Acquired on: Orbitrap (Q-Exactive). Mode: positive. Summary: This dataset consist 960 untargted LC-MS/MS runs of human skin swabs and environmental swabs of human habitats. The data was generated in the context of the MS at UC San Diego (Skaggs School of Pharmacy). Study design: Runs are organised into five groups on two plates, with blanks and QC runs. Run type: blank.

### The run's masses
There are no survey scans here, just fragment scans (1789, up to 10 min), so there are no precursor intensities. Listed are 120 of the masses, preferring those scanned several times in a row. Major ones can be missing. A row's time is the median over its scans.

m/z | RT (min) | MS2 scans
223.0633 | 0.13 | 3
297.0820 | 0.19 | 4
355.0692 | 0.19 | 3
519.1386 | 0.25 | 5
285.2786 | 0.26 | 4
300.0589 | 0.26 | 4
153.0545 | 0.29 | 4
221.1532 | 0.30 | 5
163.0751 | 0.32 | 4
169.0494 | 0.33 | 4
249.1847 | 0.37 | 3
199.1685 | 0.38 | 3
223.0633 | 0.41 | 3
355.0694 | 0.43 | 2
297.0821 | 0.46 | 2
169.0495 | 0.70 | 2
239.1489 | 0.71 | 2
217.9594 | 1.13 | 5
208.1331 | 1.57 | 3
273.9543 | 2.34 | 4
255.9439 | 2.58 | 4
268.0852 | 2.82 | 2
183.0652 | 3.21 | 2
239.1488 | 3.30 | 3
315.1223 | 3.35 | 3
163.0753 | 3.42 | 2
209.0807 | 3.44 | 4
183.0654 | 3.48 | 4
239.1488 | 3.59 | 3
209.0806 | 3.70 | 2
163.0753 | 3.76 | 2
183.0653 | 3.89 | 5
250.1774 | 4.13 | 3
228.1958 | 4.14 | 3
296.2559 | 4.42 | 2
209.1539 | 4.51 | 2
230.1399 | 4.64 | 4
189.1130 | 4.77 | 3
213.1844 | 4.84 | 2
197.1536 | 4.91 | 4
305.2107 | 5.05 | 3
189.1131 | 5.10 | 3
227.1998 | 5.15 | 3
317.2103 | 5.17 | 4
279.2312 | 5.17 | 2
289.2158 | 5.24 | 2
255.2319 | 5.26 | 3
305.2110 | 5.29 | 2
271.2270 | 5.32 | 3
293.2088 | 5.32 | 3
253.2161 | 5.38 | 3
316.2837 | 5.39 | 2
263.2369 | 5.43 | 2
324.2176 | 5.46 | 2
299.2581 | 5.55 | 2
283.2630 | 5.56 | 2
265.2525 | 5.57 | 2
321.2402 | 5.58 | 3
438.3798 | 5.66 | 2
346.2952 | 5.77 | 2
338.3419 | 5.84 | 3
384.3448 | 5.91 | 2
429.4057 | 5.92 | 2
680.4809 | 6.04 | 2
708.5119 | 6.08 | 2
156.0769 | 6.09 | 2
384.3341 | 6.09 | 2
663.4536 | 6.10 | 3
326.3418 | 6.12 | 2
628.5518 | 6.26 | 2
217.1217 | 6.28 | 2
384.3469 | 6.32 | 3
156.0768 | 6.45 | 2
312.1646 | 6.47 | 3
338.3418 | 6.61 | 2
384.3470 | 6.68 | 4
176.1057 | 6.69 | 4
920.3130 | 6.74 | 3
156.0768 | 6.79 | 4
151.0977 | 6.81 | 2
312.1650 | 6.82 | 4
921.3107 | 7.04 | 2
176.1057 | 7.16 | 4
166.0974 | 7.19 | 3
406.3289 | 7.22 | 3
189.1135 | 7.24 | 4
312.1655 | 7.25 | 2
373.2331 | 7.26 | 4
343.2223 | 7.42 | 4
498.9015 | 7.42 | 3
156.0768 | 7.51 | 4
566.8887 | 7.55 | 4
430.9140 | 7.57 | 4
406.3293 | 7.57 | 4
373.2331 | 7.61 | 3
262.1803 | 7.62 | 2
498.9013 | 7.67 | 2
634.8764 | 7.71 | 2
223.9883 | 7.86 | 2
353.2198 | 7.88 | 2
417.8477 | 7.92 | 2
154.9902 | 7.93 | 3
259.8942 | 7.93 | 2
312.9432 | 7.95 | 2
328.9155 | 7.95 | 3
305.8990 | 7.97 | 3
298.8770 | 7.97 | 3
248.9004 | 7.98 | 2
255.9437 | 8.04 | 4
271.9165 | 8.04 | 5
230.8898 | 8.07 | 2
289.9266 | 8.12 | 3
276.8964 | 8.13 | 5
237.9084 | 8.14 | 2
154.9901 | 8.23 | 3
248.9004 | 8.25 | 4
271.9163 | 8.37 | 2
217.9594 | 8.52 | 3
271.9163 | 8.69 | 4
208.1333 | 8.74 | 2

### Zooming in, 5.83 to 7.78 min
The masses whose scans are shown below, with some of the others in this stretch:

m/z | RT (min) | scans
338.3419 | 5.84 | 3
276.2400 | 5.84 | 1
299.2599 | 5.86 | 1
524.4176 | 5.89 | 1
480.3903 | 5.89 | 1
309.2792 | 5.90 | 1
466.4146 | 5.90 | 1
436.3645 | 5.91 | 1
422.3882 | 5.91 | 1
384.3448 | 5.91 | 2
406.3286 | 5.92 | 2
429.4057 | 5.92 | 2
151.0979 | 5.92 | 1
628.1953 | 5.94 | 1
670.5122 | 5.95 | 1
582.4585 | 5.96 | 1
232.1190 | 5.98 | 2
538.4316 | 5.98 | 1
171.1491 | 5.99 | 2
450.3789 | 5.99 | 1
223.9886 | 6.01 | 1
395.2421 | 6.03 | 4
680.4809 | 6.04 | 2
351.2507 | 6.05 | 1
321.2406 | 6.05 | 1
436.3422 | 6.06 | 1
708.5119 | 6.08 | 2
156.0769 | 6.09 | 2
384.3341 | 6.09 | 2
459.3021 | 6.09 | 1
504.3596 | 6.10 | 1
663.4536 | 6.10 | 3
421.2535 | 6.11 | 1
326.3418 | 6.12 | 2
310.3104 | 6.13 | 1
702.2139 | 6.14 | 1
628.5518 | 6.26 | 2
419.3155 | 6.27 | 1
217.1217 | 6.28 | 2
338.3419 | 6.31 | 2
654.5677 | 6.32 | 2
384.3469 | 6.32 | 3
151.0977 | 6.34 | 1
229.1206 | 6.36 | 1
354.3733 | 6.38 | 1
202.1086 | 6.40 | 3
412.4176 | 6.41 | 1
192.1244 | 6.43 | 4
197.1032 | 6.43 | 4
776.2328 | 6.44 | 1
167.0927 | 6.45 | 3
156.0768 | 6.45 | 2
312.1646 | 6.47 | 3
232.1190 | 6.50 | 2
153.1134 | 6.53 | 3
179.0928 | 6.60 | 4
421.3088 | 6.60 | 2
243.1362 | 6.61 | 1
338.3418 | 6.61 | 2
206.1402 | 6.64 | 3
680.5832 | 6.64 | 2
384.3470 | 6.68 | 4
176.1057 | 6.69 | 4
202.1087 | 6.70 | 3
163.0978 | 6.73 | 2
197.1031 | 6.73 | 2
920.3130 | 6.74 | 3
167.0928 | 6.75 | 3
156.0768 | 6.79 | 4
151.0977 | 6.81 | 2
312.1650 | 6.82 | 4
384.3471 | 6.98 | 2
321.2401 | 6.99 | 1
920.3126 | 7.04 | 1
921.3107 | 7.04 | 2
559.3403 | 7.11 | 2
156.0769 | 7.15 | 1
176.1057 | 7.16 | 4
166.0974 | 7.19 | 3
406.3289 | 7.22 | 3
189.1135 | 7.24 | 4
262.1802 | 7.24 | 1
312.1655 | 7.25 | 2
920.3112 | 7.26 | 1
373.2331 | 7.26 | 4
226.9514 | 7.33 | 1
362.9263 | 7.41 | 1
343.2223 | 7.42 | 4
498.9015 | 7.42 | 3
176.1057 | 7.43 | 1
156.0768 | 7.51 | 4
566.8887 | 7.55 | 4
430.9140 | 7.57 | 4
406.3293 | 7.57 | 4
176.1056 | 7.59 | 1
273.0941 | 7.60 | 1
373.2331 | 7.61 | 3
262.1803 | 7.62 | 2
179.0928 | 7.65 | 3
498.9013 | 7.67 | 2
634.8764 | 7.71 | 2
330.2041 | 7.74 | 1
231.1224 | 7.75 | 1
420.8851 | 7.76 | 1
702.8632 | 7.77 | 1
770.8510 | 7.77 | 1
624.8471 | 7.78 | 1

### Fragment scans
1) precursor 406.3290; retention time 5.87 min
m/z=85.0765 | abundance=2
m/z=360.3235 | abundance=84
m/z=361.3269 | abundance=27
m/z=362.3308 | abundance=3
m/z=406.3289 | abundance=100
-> C23H45NNaO3+; most likely C23H45NO3 as [M+Na]+. No structure assigned. This ion alone may not settle the call.
Peak assignments:
- 406.3289 = C23H45NNaO3+ precursor
- 360.3235 = C22H43NNaO+

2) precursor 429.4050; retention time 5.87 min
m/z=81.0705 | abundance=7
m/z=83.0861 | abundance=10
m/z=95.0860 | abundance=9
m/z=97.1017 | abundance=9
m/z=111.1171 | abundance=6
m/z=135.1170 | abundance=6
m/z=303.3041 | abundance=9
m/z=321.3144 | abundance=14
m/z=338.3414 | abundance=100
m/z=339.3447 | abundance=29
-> Ranked ion formulas (unconfirmed): C25H53N2O3+, score 0.37. Low-mass fragments fit 135.1170 C10H15+, 111.1171 C8H15+, 97.1017 C7H13+, 95.0860 C7H11+, 83.0861 C6H11+, 81.0705 C6H9+.

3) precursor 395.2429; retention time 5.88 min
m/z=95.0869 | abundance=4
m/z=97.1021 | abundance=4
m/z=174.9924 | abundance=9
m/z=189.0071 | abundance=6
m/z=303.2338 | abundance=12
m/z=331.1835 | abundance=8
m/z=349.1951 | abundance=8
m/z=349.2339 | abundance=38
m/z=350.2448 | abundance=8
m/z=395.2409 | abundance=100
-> Low-mass fragments fit 97.1021 C7H13+.

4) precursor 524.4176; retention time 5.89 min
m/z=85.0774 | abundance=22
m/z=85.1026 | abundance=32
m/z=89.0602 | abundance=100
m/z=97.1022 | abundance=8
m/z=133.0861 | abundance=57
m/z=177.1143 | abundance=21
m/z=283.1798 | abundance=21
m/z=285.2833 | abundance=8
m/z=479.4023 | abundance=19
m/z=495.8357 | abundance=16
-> Low-mass fragments fit 97.1022 C7H13+, 89.0602 C4H9O2+.

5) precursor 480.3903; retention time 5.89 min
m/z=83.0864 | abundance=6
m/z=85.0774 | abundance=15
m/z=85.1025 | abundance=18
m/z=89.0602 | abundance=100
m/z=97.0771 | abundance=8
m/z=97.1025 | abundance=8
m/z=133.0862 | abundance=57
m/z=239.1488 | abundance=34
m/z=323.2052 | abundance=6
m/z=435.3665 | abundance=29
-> Ranked ion formulas (unconfirmed): C25H54NO7+, score 0.45. Low-mass fragments fit 133.0862 C6H13O3+, 97.0771 C5H9N2+, 89.0602 C4H9O2+, 83.0864 C6H11+.

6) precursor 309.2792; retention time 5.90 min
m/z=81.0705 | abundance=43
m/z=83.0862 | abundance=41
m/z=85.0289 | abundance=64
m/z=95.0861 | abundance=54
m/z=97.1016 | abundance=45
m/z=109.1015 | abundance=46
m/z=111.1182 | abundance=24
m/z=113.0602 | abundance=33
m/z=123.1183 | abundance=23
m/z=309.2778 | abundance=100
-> Ranked ion formulas (unconfirmed): C20H37O2+, score 0.78. Top candidate: [M+H]+ of C20H36O2. If C20H37O2+: assigned product ions: 113.0602 C6H9O2+, 109.1015 C8H13+, 97.1016 C7H13+, 95.0861 C7H11+, 85.0289 C4H5O2+, 83.0862 C6H11+, 81.0705 C6H9+.

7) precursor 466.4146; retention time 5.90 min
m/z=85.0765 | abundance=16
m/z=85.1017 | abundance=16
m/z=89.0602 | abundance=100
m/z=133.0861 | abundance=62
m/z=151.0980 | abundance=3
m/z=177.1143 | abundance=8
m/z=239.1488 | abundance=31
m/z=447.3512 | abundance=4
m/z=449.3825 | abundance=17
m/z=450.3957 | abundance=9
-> Low-mass fragments fit 89.0602 C4H9O2+, 85.1017 C6H13+, 85.0765 C4H9N2+.

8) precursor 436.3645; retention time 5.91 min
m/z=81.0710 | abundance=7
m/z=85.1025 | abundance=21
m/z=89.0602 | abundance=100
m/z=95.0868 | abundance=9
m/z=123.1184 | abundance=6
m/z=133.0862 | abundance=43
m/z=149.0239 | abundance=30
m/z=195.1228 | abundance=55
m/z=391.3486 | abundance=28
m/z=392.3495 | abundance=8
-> Ranked ion formulas (unconfirmed): C23H50NO6+, score 0.45. Low-mass fragments fit 89.0602 C4H9O2+.

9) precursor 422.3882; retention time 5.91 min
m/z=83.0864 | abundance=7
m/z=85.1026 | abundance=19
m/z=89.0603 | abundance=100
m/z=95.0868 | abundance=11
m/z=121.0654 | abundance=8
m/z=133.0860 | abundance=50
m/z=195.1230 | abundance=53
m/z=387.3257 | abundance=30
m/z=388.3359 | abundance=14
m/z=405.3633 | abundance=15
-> Losses from the precursor: NH3 to 405.3633. Low-mass fragments fit 121.0654 C8H9O+, 89.0603 C4H9O2+, 83.0864 C6H11+.

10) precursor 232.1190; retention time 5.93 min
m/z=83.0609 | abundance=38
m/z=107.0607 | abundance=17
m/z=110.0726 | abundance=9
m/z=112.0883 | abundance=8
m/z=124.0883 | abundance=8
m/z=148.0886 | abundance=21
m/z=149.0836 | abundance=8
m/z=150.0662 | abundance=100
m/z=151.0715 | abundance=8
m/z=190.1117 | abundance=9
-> Tentative composition C11H14N5O+. The call may need more than this one scan.
Peak assignments:
- 150.0662 = C7H8N3O+
- 107.0607 = C6H7N2+
- 83.0609 = C4H7N2+

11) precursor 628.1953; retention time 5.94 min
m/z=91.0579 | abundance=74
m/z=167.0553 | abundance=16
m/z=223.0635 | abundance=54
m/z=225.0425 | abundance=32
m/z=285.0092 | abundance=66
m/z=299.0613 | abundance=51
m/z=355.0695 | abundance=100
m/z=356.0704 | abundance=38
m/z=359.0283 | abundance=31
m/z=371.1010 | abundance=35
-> Reads as siloxane background ion.

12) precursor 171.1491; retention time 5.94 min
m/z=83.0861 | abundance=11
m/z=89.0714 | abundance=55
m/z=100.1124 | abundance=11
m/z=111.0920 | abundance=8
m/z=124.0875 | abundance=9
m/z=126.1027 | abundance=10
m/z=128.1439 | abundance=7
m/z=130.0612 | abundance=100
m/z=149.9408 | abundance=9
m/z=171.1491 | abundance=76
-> Tentative composition C9H19N2O+.

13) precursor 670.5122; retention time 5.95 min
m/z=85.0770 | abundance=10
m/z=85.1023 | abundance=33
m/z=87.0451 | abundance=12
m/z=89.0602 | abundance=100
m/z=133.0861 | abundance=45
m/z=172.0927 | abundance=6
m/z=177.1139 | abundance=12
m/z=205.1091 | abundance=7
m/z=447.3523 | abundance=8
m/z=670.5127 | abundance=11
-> Tentative composition C34H72NO11+.
Structure candidates, most likely first:
- CCCCCCCCCCCCCCCC(=O)OCCOCCOCCOCCOCCOCCOCCOCCOCCO as [M+NH4]+, p=0.10
- CCCCCCCCCCCCCOCCOCCOCCOCCOCCOCCOCCOCCOCCC(=O)OCC as [M+NH4]+, p=0.10
- CCCCCCCCCCCCCCCOCCOCCOCCOCCOCCOCCOCCOCCOCCC(=O)O as [M+NH4]+, p=0.06
- CCCCCCCCCCCCOCCOCCOCCOCCOCCOCCOCCOCCOCCOCCOCCN as [M+H]+, p=0.06
- not listed, p=0.68
Peak assignments:
- 670.5127 = C34H72NO11+ precursor
- 133.0861 = C6H13O3+
- 89.0602 = C4H9O2+
- 87.0451 = C4H7O2+
- 85.1023 = C6H13+

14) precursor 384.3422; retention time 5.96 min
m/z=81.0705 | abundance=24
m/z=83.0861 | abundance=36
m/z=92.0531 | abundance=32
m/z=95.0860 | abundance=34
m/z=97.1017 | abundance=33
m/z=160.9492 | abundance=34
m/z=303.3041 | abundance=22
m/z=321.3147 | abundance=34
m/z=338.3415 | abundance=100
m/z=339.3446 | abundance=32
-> Low-mass fragments fit 97.1017 C7H13+, 95.0860 C7H11+, 83.0861 C6H11+, 81.0705 C6H9+.

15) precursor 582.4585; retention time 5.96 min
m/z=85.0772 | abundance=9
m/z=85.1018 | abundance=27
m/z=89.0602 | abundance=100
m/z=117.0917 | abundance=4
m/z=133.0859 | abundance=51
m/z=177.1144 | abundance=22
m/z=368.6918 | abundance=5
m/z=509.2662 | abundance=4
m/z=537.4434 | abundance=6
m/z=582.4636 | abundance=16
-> Composition C30H64NO9+; not identified further. Likely class: Fatty Acyls. This scan alone may not settle the call.
Peak assignments:
- 582.4636 = C30H64NO9+ precursor
- 177.1144 = C11H15NO+•
- 133.0859 = C6H13O3+
- 117.0917 = C6H13O2+
- 89.0602 = C4H9O2+
- 85.1018 = C6H13+

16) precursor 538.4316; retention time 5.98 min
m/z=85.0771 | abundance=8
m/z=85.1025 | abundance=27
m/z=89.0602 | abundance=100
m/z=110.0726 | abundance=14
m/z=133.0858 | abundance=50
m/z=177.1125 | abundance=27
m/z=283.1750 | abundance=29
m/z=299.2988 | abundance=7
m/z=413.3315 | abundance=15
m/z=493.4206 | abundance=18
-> C28H60NO8+; most likely C28H56O8 as [M+NH4]+. No structure assigned.
Structure candidates for C28H56O8 [M+NH4]+, most likely first:
- CCCCCCCCCCCCCCCC(=O)OCCOCCOCCOCCOCCOCCO, p=0.34
- not listed, p=0.66
Peak assignments:
- 283.1750 = C12H27O7+

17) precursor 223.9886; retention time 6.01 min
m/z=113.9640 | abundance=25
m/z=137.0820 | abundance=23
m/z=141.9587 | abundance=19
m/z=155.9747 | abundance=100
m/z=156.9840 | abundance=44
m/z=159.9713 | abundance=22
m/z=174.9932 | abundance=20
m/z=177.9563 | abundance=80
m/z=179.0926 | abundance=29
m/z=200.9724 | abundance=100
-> Reads as inorganic or metal-containing ion.

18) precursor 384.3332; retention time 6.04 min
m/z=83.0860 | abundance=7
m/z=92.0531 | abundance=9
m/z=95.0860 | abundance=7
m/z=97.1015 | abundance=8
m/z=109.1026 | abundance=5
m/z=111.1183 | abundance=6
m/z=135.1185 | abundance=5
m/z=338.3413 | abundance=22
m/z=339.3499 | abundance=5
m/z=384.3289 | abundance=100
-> Low-mass fragments fit 97.1015 C7H13+, 95.0860 C7H11+, 83.0860 C6H11+.

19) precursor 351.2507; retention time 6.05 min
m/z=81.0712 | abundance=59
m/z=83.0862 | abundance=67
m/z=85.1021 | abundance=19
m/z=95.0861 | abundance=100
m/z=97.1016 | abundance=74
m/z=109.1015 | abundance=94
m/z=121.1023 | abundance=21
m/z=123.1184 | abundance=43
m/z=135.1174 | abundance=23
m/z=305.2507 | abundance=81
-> Low-mass fragments fit 135.1174 C10H15+, 121.1023 C9H13+, 109.1015 C8H13+, 97.1016 C7H13+, 95.0861 C7H11+, 85.1021 C6H13+, 83.0862 C6H11+.

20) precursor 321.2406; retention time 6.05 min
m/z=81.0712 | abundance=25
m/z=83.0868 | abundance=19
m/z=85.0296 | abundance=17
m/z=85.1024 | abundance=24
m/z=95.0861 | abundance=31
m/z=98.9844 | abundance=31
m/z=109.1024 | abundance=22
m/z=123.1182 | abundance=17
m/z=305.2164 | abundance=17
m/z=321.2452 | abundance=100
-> Low-mass fragments fit 95.0861 C7H11+.

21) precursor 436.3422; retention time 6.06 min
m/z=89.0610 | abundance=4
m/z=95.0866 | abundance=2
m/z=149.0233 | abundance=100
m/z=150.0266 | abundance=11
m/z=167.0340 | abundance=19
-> C26H46NO4+; most likely C26H42O4 as [M+NH4]+. No structure assigned. Likely class: Benzene and substituted derivatives.
Structure candidates for C26H42O4 [M+NH4]+, most likely first:
- Dinonyl phthalate, CCCCCCCCCOC(=O)c1ccccc1C(=O)OCCCCCCCCC, p=0.10
- dinonan-2-yl benzene-1,3-dicarboxylate, CCCCCCCC(C)OC(=O)c1cccc(C(=O)OC(C)CCCCCCC)c1, p=0.03
- Di(2,6-dimethyl-4-heptyl) phthalate, CC(C)CC(CC(C)C)OC(=O)c1ccccc1C(=O)OC(CC(C)C)CC(C)C, p=0.03
- not listed, p=0.84
Peak assignments:
- 167.0340 = C8H7O4+
- 149.0233 = C8H5O3+

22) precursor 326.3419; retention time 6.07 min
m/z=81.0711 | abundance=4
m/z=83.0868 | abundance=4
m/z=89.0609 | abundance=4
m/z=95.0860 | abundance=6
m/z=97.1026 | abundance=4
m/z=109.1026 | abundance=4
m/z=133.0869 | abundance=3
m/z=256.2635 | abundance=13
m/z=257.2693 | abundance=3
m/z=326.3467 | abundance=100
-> Low-mass fragments fit 95.0860 C7H11+.

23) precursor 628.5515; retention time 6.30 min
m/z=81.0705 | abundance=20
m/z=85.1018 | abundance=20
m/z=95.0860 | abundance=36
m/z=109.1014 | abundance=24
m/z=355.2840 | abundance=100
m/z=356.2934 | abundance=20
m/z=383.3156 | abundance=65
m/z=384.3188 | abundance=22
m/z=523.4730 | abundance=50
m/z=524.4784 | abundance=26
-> C37H74NO6+; most likely C37H70O6 as [M+NH4]+. No structure assigned. Likely class: Glycerolipids.
Peak assignments:
- 523.4730 = C33H63O4+
- 383.3156 = C23H43O4+
- 355.2840 = C21H39O4+
- 109.1014 = C8H13+
- 95.0860 = C7H11+
- 85.1018 = C6H13+
- 81.0705 = C6H9+

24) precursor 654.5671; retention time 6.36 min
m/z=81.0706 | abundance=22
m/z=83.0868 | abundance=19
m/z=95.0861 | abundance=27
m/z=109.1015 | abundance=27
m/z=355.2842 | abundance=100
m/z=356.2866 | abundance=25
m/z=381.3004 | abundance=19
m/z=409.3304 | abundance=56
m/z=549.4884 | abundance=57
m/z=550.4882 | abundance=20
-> C39H76NO6+; most likely C39H72O6 as [M+NH4]+. No structure assigned. Likely class: Glycerolipids.
Peak assignments:
- 549.4884 = C35H65O4+
- 381.3004 = C23H41O4+
- 355.2842 = C21H39O4+
- 109.1015 = C8H13+
- 95.0861 = C7H11+
- 81.0706 = C6H9+

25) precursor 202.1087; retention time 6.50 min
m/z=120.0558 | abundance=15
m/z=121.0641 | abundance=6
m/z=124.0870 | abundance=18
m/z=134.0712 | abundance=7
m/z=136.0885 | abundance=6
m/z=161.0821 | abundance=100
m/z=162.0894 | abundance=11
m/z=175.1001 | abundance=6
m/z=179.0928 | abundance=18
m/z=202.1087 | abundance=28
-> Composition C10H12N5+; not identified further.
Peak assignments:
- 202.1087 = C10H12N5+ precursor
- 161.0821 = C8H9N4+
- 134.0712 = C7H8N3+
- 124.0870 = C6H10N3+
- 120.0558 = C6H6N3+

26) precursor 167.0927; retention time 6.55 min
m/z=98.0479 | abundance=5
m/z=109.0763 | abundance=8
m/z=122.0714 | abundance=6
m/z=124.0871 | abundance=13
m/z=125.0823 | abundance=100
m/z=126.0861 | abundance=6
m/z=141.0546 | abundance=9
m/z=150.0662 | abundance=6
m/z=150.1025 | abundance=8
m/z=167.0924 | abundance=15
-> Composition C7H11N4O+; not identified further. Likely class: Organonitrogen compounds.
Peak assignments:
- 167.0924 = C7H11N4O+ precursor
- 150.0662 = C7H8N3O+
- 125.0823 = C5H9N4+
- 124.0871 = C6H10N3+
- 122.0714 = C6H8N3+
- 109.0763 = C6H9N2+

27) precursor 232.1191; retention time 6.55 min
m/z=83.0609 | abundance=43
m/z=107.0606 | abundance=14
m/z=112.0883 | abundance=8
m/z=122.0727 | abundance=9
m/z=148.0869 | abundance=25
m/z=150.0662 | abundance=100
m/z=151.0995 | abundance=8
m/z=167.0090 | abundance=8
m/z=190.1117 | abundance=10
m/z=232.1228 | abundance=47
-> Composition C11H14N5O+; not identified further. This ion alone may not settle the call.
Peak assignments:
- 150.0662 = C7H8N3O+
- 148.0869 = C8H10N3+
- 107.0606 = C6H7N2+
- 83.0609 = C4H7N2+

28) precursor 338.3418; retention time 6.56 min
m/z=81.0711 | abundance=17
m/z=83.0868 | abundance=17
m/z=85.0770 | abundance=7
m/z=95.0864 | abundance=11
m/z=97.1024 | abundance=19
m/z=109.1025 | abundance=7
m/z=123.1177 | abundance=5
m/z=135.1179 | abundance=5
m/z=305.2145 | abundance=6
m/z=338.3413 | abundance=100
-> Composition C22H44NO+; not identified further. Likely class: Fatty Acyls.
Peak assignments:
- 338.3413 = C22H44NO+ precursor
- 135.1179 = C10H15+
- 123.1177 = C9H15+
- 109.1025 = C8H13+
- 97.1024 = C7H13+
- 95.0864 = C7H11+
- 83.0868 = C6H11+
- 81.0711 = C6H9+

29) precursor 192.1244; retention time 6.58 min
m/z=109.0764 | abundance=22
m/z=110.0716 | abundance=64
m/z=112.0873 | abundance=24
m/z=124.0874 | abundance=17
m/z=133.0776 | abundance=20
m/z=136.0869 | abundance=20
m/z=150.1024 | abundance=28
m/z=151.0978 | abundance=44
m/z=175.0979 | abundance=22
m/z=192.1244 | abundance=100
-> Composition C9H14N5+; not identified further.
Peak assignments:
- 192.1244 = C9H14N5+ precursor
- 175.0979 = C9H11N4+
- 151.0978 = C7H11N4+
- 150.1024 = C8H12N3+
- 136.0869 = C7H10N3+
- 124.0874 = C6H10N3+
- 112.0873 = C5H10N3+
- 110.0716 = C5H8N3+
- 109.0764 = C6H9N2+

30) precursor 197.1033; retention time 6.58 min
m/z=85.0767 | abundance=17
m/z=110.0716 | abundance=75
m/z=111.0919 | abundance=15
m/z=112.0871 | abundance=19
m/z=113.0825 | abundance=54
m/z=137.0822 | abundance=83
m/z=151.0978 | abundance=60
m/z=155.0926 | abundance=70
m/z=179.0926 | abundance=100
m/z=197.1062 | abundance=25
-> C8H13N4O2+; most likely C8H12N4O2 as [M+H]+. No structure assigned.
Peak assignments:
- 197.1062 = C8H13N4O2+ precursor
- 179.0926 = C8H11N4O+
- 155.0926 = C6H11N4O+
- 151.0978 = C7H11N4+
- 137.0822 = C6H9N4+
- 113.0825 = C4H9N4+
- 112.0871 = C5H10N3+
- 111.0919 = C6H11N2+
- 110.0716 = C5H8N3+
- 85.0767 = C4H9N2+

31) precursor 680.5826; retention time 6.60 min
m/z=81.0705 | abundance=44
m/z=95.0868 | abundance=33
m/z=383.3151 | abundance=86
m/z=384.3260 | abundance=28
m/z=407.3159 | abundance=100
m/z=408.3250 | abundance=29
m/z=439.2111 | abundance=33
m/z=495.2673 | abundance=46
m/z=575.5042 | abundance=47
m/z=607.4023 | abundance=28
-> Composition C41H78NO6+; not identified further. Likely class: Glycerolipids.
Peak assignments:
- 575.5042 = C37H67O4+
- 408.3250 = C25H44O4+•
- 407.3159 = C25H43O4+
- 383.3151 = C23H43O4+
- 81.0705 = C6H9+

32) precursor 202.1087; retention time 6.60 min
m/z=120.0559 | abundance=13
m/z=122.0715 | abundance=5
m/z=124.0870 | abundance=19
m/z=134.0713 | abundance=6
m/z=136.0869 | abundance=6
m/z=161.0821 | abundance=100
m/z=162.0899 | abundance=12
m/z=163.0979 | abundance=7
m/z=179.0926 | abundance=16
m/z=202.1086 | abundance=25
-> Composition C10H12N5+; not identified further.
Peak assignments:
- 202.1086 = C10H12N5+ precursor
- 163.0979 = C8H11N4+
- 162.0899 = C8H10N4+•
- 161.0821 = C8H9N4+
- 136.0869 = C7H10N3+
- 134.0713 = C7H8N3+
- 124.0870 = C6H10N3+
- 122.0715 = C6H8N3+
- 120.0559 = C6H6N3+

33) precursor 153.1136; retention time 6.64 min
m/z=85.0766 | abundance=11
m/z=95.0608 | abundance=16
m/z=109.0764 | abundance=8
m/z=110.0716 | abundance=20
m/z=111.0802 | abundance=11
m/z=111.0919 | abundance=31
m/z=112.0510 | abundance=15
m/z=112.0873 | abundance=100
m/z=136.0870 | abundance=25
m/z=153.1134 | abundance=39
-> Composition C7H13N4+; not identified further.
Peak assignments:
- 153.1134 = C7H13N4+ precursor
- 136.0870 = C7H10N3+
- 112.0873 = C5H10N3+
- 111.0919 = C6H11N2+
- 110.0716 = C5H8N3+
- 109.0764 = C6H9N2+
- 95.0608 = C5H7N2+
- 85.0766 = C4H9N2+

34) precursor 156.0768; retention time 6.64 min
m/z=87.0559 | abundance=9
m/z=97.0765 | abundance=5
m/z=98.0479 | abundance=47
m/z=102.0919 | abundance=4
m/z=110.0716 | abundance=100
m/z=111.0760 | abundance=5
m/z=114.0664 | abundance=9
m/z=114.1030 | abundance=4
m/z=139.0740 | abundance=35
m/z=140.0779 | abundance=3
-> C6H10N3O2+; most likely C6H9N3O2 as [M+H]+. No structure assigned.
Peak assignments:
- 139.0740 = C6H9N3O+•
- 114.0664 = C4H8N3O+
- 110.0716 = C5H8N3+
- 97.0765 = C5H9N2+
- 87.0559 = C3H7N2O+

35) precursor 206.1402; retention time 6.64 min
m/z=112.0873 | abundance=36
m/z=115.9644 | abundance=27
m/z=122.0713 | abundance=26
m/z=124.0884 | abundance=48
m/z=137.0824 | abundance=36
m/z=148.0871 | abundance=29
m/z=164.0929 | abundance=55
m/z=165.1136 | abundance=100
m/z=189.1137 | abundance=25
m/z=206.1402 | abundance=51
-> Composition C10H16N5+; not identified further.
Peak assignments:
- 206.1402 = C10H16N5+ precursor
- 189.1137 = C10H13N4+
- 165.1136 = C8H13N4+
- 164.0929 = C7H10N5+
- 148.0871 = C8H10N3+
- 137.0824 = C6H9N4+
- 122.0713 = C6H8N3+
- 112.0873 = C5H10N3+

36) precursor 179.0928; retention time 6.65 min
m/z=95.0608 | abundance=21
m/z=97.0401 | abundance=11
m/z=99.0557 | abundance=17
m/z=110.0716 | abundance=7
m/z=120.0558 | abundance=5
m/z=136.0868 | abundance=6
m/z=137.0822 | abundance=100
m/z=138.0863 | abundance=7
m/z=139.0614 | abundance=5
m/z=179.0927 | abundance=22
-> Composition C8H11N4O+; not identified further.
Peak assignments:
- 179.0927 = C8H11N4O+ precursor
- 139.0614 = C5H7N4O+
- 137.0822 = C6H9N4+
- 136.0868 = C7H10N3+
- 120.0558 = C6H6N3+
- 110.0716 = C5H8N3+
- 99.0557 = C4H7N2O+
- 97.0401 = C4H5N2O+
- 95.0608 = C5H7N2+

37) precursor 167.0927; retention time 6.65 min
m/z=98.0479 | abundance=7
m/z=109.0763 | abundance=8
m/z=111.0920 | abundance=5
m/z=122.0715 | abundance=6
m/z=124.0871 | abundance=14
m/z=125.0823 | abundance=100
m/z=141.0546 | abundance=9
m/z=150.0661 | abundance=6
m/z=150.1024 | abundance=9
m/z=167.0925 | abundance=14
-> Composition C7H11N4O+; not identified further. Likely class: Organonitrogen compounds.
Peak assignments:
- 167.0925 = C7H11N4O+ precursor
- 150.0661 = C7H8N3O+
- 125.0823 = C5H9N4+
- 124.0871 = C6H10N3+
- 122.0715 = C6H8N3+
- 111.0920 = C6H11N2+
- 109.0763 = C6H9N2+

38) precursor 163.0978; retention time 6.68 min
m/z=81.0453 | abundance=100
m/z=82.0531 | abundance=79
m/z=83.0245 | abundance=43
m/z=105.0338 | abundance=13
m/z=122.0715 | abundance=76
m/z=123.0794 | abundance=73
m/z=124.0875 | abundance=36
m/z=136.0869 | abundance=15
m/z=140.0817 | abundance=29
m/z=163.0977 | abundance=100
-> Composition C8H11N4+; not identified further.
Peak assignments:
- 163.0977 = C8H11N4+ precursor
- 136.0869 = C7H10N3+
- 124.0875 = C6H10N3+
- 123.0794 = C6H9N3+•
- 122.0715 = C6H8N3+
- 81.0453 = C4H5N2+

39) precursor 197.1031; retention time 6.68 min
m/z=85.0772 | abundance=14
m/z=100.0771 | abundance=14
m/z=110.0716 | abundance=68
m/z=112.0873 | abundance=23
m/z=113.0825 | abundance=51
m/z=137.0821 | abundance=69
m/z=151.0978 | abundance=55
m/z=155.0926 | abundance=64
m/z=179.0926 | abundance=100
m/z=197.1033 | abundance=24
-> C8H13N4O2+; most likely C8H12N4O2 as [M+H]+. No structure assigned.
Peak assignments:
- 197.1033 = C8H13N4O2+ precursor
- 179.0926 = C8H11N4O+
- 155.0926 = C6H11N4O+
- 151.0978 = C7H11N4+
- 137.0821 = C6H9N4+
- 113.0825 = C4H9N4+
- 112.0873 = C5H10N3+
- 110.0716 = C5H8N3+
- 85.0772 = C4H9N2+

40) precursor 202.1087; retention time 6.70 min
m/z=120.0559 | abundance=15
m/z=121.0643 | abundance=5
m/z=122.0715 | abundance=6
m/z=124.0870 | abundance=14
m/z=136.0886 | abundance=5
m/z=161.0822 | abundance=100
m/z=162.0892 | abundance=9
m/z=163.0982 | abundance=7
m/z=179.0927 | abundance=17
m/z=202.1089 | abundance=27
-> Composition C10H12N5+; not identified further. This ion alone may not settle the call.
Peak assignments:
- 202.1089 = C10H12N5+ precursor
- 163.0982 = C8H11N4+
- 161.0822 = C8H9N4+
- 124.0870 = C6H10N3+
- 122.0715 = C6H8N3+
- 120.0559 = C6H6N3+

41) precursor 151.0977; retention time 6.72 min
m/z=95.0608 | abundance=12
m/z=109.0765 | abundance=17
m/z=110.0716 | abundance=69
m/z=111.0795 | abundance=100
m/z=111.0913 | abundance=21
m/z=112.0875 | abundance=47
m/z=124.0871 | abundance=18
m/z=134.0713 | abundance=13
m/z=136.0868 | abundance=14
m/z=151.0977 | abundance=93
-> Composition C7H11N4+; not identified further.
Peak assignments:
- 151.0977 = C7H11N4+ precursor
- 134.0713 = C7H8N3+
- 124.0871 = C6H10N3+
- 112.0875 = C5H10N3+
- 111.0913 = C6H11N2+
- 110.0716 = C5H8N3+
- 109.0765 = C6H9N2+
- 95.0608 = C5H7N2+

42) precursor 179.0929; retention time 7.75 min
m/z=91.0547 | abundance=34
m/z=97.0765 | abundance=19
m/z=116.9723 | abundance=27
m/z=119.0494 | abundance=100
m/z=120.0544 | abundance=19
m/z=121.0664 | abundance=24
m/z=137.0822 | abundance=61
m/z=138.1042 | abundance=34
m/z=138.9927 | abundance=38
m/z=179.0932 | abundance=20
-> Tentative composition C8H11N4O+. This scan alone may not settle the call.

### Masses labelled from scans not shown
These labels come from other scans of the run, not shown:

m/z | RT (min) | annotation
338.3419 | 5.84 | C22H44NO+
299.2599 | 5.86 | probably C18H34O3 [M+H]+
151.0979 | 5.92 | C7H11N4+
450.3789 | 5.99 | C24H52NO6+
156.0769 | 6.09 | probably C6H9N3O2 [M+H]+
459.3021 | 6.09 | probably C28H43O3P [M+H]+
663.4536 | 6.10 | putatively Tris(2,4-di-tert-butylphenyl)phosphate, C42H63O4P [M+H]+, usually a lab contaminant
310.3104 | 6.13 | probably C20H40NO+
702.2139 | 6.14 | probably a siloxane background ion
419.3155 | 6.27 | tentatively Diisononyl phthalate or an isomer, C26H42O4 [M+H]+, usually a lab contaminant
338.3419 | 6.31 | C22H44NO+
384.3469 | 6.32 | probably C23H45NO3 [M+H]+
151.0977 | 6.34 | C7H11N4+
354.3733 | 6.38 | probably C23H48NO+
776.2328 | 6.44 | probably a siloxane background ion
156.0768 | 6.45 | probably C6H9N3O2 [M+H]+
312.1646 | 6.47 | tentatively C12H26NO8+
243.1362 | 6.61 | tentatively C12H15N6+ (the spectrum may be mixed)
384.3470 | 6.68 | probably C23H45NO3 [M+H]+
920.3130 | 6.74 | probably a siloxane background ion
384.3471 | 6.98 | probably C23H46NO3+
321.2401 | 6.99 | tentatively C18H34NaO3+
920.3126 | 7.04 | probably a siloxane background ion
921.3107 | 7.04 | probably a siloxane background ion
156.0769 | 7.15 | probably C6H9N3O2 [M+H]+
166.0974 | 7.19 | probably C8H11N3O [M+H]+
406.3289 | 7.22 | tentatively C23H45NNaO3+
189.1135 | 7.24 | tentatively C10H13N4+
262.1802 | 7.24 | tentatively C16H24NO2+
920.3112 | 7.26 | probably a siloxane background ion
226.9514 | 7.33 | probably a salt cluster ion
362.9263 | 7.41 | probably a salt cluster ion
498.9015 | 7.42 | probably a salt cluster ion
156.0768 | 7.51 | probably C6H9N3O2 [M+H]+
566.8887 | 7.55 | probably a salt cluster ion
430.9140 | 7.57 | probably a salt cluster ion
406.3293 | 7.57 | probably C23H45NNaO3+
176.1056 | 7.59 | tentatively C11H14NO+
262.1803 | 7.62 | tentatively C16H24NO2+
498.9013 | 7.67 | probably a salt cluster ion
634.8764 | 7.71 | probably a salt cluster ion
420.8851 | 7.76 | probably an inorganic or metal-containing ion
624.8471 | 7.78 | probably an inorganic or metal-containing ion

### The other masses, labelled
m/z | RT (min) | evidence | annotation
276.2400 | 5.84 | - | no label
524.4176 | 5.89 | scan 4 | no label
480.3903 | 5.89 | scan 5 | no label
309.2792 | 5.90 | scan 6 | no label
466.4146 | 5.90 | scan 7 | no label
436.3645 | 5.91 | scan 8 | no label
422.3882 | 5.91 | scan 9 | no label
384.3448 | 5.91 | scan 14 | no label
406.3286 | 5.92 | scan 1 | probably C23H45NO3 [M+Na]+
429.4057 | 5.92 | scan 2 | no label
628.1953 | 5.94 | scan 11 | probably a siloxane background ion
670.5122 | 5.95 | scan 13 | tentatively C34H72NO11+
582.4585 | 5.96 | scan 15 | probably C30H64NO9+
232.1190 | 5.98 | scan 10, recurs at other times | tentatively C11H14N5O+ (perhaps background, or a peak's tail)
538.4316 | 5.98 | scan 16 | probably C28H56O8 [M+NH4]+
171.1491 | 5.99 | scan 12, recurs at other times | tentatively C9H19N2O+ (perhaps background, or a peak's tail)
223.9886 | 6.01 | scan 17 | probably an inorganic or metal-containing ion
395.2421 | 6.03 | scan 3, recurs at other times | no label (perhaps background, or a peak's tail)
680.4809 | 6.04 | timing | probably [M+NH4]+ of the molecule that gives 663.4536 (putatively Tris(2,4-di-tert-butylphenyl)phosphate), usually a lab contaminant
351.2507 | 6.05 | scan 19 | no label
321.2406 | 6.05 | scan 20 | no label
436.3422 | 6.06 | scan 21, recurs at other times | probably C26H42O4 [M+NH4]+ (perhaps background, or a peak's tail)
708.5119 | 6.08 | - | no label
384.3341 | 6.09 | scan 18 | no label
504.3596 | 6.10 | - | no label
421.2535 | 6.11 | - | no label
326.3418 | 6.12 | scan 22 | no label
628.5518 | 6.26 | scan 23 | probably C37H70O6 [M+NH4]+
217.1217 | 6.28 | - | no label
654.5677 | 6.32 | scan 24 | probably C39H72O6 [M+NH4]+
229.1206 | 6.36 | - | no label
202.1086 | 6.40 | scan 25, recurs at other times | C10H12N5+ (perhaps background, or a peak's tail)
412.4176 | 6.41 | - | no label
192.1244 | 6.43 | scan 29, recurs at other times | C9H14N5+ (perhaps background, or a peak's tail)
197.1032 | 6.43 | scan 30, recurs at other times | probably C8H12N4O2 [M+H]+ (perhaps background, or a peak's tail)
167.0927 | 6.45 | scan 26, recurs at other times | C7H11N4O+ (perhaps background, or a peak's tail)
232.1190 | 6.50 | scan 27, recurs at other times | probably C11H14N5O+ (perhaps background, or a peak's tail)
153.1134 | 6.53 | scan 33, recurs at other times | C7H13N4+ (perhaps background, or a peak's tail)
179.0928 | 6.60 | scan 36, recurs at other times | C8H11N4O+ (perhaps background, or a peak's tail)
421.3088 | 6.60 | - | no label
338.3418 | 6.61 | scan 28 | C22H44NO+
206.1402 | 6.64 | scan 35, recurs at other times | C10H16N5+ (perhaps background, or a peak's tail)
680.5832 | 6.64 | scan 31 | C41H78NO6+
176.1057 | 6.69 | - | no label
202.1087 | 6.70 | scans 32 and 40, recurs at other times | C10H12N5+ (perhaps background, or a peak's tail)
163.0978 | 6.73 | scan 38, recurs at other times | C8H11N4+ (perhaps background, or a peak's tail)
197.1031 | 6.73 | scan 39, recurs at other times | probably C8H12N4O2 [M+H]+ (perhaps background, or a peak's tail)
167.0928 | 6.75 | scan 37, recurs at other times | C7H11N4O+ (perhaps background, or a peak's tail)
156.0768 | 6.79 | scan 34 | probably C6H9N3O2 [M+H]+
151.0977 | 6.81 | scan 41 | C7H11N4+
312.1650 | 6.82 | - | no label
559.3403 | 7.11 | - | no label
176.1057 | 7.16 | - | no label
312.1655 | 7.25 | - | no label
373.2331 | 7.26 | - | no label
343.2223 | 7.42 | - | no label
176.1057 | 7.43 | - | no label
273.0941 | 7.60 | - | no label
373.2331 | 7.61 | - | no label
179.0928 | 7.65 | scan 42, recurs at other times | tentatively C8H11N4O+ (perhaps background, or a peak's tail)
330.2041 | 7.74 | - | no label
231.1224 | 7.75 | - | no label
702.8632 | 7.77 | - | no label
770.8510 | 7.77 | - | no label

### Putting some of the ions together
- At 6.10 min, 2 masses probably come from one molecule, putatively Tris(2,4-di-tert-butylphenyl)phosphate (C42H63O4P), usually a lab contaminant: 663.4536 [M+H]+ and 680.4809 [M+NH4]+.